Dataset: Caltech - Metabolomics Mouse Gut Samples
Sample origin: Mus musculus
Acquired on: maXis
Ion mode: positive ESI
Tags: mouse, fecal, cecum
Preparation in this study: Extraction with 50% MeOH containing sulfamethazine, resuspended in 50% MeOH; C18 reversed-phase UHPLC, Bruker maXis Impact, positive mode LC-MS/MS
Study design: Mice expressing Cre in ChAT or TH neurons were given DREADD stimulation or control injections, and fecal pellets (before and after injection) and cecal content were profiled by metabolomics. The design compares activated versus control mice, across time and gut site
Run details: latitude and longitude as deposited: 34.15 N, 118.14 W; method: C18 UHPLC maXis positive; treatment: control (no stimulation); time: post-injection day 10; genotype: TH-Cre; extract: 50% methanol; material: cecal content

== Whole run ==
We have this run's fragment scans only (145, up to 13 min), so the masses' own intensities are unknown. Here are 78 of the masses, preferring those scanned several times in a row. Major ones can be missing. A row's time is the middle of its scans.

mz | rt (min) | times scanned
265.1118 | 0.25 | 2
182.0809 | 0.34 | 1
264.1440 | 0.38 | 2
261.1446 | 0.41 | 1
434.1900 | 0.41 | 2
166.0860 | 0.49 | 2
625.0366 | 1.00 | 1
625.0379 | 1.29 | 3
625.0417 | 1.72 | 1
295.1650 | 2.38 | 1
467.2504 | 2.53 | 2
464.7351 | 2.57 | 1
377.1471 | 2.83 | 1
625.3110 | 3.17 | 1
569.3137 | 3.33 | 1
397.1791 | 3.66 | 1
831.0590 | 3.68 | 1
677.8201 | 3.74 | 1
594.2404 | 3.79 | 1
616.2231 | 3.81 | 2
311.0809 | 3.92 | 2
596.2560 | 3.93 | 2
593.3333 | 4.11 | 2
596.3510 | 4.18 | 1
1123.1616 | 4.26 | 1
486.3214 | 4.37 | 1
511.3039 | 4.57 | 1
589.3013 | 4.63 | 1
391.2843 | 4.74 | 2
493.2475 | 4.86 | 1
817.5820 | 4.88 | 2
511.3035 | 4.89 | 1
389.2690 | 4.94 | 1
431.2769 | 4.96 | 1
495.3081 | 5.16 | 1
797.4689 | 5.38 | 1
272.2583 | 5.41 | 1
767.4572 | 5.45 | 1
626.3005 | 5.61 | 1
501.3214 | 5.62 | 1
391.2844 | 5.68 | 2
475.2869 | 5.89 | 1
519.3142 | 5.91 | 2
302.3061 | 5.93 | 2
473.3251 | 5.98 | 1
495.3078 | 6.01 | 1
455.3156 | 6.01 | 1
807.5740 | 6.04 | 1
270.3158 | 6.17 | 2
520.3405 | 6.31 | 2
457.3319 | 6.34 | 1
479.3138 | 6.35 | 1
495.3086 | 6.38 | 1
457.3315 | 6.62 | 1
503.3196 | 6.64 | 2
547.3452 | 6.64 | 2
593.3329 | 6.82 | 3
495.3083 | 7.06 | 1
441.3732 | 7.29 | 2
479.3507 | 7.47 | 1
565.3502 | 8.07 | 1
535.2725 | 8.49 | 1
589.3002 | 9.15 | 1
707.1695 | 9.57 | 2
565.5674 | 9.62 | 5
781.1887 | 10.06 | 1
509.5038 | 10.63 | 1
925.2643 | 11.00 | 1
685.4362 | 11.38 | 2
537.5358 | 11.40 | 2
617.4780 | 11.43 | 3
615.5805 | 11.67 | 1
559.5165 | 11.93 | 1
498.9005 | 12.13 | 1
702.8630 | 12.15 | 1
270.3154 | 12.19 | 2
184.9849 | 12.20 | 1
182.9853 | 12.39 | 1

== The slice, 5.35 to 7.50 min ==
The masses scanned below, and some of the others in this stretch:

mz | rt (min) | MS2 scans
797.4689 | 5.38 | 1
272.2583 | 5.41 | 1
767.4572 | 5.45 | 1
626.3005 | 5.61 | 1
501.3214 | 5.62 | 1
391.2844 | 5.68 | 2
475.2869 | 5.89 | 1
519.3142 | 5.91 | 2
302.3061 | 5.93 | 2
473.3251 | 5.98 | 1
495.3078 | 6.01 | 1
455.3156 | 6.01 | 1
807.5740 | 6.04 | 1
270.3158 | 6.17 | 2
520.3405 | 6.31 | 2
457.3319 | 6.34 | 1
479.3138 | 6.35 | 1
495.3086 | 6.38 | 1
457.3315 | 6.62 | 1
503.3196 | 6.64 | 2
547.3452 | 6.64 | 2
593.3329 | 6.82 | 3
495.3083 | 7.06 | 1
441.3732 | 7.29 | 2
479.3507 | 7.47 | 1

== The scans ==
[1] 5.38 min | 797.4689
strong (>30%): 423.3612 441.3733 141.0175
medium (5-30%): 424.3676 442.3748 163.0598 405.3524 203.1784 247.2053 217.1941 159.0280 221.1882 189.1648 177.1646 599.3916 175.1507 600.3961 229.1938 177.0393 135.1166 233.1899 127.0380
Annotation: [M+H]+ of C42H68O14; a weak lead is Soyasaponin III, CC1(C)CC(O)C2(C)CCC3(C)C(=CCC4C5(C)CCC(OC6OC(C(=O)O)C(O)C(O)C6OC6OC(CO)C(O)C(O)C6O)C(C)(CO)C5CCC43C)C2C1 or something close to it. Likely class: Prenol lipids.
Fragment ions: m/z 599.3916 C36H55O7+; m/z 441.3733 C30H49O2+; m/z 424.3676 C30H48O+•; m/z 423.3612 C30H47O+; m/z 247.2053 C17H27O+; m/z 233.1899 C16H25O+; m/z 229.1938 C17H25+; m/z 221.1882 C15H25O+; m/z 217.1941 C16H25+; m/z 203.1784 C15H23+; m/z 177.0393 C6H9O6+; m/z 163.0598 C6H11O5+; m/z 159.0280 C6H7O5+; m/z 141.0175 C6H5O4+; m/z 135.1166 C10H15+; m/z 127.0380 C6H7O3+

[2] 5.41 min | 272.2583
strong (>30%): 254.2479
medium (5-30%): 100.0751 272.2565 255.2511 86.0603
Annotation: Likely formula C16H33NO2 ([M+H]+, ion C16H34NO2+).
Fragment ions: m/z 272.2565 C16H34NO2+ precursor; m/z 254.2479 C16H32NO+ (H2O lost); m/z 100.0751 C5H10NO+; m/z 86.0603 C4H8NO+
Structure candidates for C16H33NO2 [M+H]+, most likely first: CCCCCCCCCCCCN1CCOC(O)C1 (in silico), p=0.11; none of these, p=0.89

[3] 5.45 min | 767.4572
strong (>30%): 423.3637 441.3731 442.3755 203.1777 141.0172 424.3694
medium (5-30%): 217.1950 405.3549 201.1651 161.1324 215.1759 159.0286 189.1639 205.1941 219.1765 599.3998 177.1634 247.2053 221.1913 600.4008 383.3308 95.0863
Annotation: The ion is C41H67O13+.

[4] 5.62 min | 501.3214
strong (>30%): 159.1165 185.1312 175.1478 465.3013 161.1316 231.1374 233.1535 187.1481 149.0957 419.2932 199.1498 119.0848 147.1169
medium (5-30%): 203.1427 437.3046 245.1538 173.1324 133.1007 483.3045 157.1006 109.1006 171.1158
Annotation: The ion is C30H45O6+.
Fragment ions: m/z 437.3046 C29H41O3+ (CH2O2 + H2O lost); m/z 419.2932 C29H39O2+; m/z 245.1538 C16H21O2+; m/z 233.1535 C15H21O2+; m/z 231.1374 C15H19O2+; m/z 203.1427 C14H19O+; m/z 187.1481 C14H19+; m/z 185.1312 C14H17+; m/z 175.1478 C13H19+; m/z 173.1324 C13H17+; m/z 171.1158 C13H15+; m/z 161.1316 C12H17+; m/z 159.1165 C12H15+; m/z 157.1006 C12H13+; m/z 149.0957 C10H13O+; m/z 147.1169 C11H15+; m/z 133.1007 C10H13+; m/z 119.0848 C9H11+; m/z 109.1006 C8H13+

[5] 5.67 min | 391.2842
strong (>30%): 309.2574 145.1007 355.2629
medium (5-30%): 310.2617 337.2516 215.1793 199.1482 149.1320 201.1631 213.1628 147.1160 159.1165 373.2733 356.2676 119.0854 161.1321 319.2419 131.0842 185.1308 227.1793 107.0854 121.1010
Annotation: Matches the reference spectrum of 12-Ketolithocholic acid. Formula C24H38O4, ion [M+H]+, structure CC(CCC(=O)O)C1CCC2C3CCC4CC(O)CCC4(C)C3CC(=O)C12C. Belongs to Lipids and lipid-like molecules / Steroids and steroid derivatives.
Fragment ions: m/z 373.2733 C24H37O3+ (H2O lost); m/z 355.2629 C24H35O2+ (2 H2O lost); m/z 337.2516 C24H33O+ (3 H2O lost); m/z 319.2419 C24H31+; m/z 309.2574 C23H33+; m/z 227.1793 C17H23+; m/z 215.1793 C16H23+; m/z 213.1628 C16H21+; m/z 201.1631 C15H21+; m/z 199.1482 C15H19+; m/z 161.1321 C12H17+; m/z 159.1165 C12H15+; m/z 149.1320 C11H17+; m/z 147.1160 C11H15+; m/z 145.1007 C11H13+; m/z 131.0842 C10H11+; m/z 121.1010 C9H13+; m/z 119.0854 C9H11+; m/z 107.0854 C8H11+

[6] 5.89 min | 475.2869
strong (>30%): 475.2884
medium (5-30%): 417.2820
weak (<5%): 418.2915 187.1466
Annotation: Likely formula C22H44O9 ([M+Na]+, ion C22H44NaO9+). A better scan would help confirm this.
Fragment ions: m/z 475.2884 C22H44NaO9+ precursor; m/z 187.1466 C14H19+
Structure candidates for C22H44O9 [M+Na]+, most likely first: CCCCCCCCOCCOCCOCCOCCOCCOCCOCC(=O)O, p=0.33; none of these, p=0.67

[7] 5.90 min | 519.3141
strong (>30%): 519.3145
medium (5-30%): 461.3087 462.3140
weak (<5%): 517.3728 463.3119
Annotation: Tentatively CCCCCCCCOCCOCCOCCOCCOCCOCCOCCOCC(=O)O (C24H48O10, [M+Na]+). Likely class: Carboxylic acids and derivatives.
Structure candidates for C24H48O10 [M+Na]+, most likely first: CCCCCCCCOCCOCCOCCOCCOCCOCCOCCOCC(=O)O, p=0.59; none of these, p=0.41

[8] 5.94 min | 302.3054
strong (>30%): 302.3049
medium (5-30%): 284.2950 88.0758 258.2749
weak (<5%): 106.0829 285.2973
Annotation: The ion is C18H40NO2+.
Fragment ions: m/z 302.3049 C18H40NO2+ precursor; m/z 284.2950 C18H38NO+ (H2O lost); m/z 88.0758 C4H10NO+

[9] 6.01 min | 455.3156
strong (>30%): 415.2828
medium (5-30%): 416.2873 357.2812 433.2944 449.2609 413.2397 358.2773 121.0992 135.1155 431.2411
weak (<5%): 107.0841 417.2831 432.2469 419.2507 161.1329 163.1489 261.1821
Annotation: Ion formula probably C29H43O4+. This ion alone may not settle the call.
Fragment ions: m/z 415.2828 C26H39O4+ (C3H4 lost); m/z 135.1155 C10H15+

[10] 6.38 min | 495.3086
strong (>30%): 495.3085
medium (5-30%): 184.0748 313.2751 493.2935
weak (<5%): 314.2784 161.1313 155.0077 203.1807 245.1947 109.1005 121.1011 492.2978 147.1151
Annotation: Fragments with one fitting formula: 161.1313 C12H17+, 121.1011 C9H13+, 109.1005 C8H13+. Formula: undetermined. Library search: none.

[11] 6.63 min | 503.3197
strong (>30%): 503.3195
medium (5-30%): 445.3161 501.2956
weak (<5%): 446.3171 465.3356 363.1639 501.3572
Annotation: Ion formula probably C24H48NaO9+. A better scan would help confirm this.
Fragment ions: m/z 503.3195 C24H48NaO9+ precursor; m/z 445.3161 C24H45O7+
Structure candidates for C24H48O9 [M+Na]+, most likely first: CCCCCCCCCCOCCOCCOCCOCCOCCOCCOCC(=O)O, p=0.29; none of these, p=0.71

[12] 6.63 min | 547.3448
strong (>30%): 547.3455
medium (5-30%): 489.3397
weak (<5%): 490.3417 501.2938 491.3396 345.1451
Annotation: Likely formula C26H52O10 ([M+Na]+, ion C26H52NaO10+). A better scan would help confirm this.
Structure candidates for C26H52O10 [M+Na]+, most likely first: CCCCCCCCCCOCCOCCOCCOCCOCCOCCOCCOCC(=O)O, p=0.37; none of these, p=0.63

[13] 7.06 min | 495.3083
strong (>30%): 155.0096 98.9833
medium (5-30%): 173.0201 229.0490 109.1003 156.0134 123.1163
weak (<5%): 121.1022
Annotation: Likely formula C24H47O8P ([M+H]+, ion C24H48O8P+). Likely class: Glycerophospholipids.
Fragment ions: m/z 173.0201 C3H10O6P+; m/z 155.0096 C3H8O5P+; m/z 123.1163 C9H15+; m/z 109.1003 C8H13+; m/z 98.9833 H4O4P+

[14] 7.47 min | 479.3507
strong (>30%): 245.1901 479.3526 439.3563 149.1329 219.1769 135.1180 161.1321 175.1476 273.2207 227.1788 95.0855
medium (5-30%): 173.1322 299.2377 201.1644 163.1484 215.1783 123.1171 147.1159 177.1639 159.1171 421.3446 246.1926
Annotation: Fragments with one fitting formula: 173.1322 C13H17+, 163.1484 C12H19+, 161.1321 C12H17+, 159.1171 C12H15+, 147.1159 C11H15+, 123.1171 C9H15+, 95.0855 C7H11+. Formula: undetermined. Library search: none.

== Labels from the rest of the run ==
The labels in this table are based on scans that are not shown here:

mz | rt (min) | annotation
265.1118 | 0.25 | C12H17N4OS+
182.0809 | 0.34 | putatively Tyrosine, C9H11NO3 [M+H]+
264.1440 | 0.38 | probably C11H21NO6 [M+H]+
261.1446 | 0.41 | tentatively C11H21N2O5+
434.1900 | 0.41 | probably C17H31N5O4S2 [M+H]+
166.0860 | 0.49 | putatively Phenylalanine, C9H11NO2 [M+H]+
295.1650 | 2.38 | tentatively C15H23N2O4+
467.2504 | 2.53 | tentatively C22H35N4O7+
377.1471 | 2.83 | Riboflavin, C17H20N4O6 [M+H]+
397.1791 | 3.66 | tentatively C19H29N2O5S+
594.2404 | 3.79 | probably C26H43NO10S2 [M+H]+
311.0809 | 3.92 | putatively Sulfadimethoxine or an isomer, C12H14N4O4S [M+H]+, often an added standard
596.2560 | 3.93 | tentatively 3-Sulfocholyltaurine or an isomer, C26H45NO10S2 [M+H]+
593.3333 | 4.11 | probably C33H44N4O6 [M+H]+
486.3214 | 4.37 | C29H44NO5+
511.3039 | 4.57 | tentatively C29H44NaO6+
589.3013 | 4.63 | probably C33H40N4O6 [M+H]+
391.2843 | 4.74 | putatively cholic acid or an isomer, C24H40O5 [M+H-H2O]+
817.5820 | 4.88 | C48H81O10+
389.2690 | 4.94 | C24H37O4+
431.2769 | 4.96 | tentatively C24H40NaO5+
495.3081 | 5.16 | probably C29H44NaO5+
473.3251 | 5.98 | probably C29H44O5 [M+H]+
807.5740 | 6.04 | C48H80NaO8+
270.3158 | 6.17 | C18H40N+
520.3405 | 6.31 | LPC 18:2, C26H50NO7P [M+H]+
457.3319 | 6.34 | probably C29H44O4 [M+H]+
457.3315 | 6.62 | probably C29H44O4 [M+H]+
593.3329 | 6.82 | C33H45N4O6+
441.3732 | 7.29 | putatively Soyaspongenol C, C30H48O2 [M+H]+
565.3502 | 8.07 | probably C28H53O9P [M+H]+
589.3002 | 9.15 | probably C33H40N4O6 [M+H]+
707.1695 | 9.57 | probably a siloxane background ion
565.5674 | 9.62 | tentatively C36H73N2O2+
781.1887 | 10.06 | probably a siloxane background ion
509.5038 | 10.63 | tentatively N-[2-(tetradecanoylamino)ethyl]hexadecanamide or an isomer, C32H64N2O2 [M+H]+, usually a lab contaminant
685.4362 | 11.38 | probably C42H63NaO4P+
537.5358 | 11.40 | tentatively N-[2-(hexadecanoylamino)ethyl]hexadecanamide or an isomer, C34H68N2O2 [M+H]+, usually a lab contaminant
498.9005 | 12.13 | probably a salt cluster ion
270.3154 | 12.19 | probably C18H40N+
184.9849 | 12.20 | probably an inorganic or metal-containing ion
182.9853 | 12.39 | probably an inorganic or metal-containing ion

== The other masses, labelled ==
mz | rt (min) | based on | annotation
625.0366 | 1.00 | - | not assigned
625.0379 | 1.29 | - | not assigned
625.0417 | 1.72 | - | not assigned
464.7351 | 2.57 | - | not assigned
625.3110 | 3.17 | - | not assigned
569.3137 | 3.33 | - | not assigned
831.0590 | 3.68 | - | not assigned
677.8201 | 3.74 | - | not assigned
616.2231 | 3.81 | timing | probably [M+Na]+ of the molecule that gives 594.2404 (C26H43NO10S2)
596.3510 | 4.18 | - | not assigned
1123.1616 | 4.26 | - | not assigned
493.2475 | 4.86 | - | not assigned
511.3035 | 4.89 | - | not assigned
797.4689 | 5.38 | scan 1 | tentatively Soyasaponin III or an isomer, C42H68O14 [M+H]+
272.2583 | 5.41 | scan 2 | probably C16H33NO2 [M+H]+
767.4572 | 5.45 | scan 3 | probably C41H67O13+
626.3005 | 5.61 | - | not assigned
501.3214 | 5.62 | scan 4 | C30H45O6+
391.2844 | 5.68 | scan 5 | putatively 12-Ketolithocholic acid, C24H38O4 [M+H]+
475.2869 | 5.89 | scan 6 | probably C22H44O9 [M+Na]+
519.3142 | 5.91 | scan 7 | tentatively CCCCCCCCOCCOCCOCCOCCOCCOCCOCCOCC(=O)O, C24H48O10 [M+Na]+, usually a lab contaminant
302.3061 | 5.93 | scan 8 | C18H40NO2+
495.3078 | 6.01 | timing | probably [M+Na]+ of the molecule that gives 473.3251 (C29H44O5)
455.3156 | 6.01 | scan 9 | tentatively C29H43O4+
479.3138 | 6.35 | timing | probably [M+Na]+ of the molecule that gives 457.3319 (C29H44O4)
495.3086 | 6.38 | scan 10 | not assigned
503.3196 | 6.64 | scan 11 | tentatively C24H48NaO9+
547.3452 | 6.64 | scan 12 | probably C26H52O10 [M+Na]+
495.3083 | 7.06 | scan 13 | probably C24H47O8P [M+H]+
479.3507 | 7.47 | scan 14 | not assigned
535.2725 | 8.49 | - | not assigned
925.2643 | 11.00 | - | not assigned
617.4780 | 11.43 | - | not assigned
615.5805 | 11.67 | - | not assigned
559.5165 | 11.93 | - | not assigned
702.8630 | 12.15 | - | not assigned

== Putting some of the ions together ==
- At 3.79 min, 2 masses probably come from one molecule, C26H43NO10S2: 594.2404 [M+H]+ and 616.2231 [M+Na]+.
- At 5.98 min, 2 masses probably come from one molecule, C29H44O5: 473.3251 [M+H]+ and 495.3078 [M+Na]+.
- At 6.34 min, 2 masses probably come from one molecule, C29H44O4: 457.3319 [M+H]+ and 479.3138 [M+Na]+.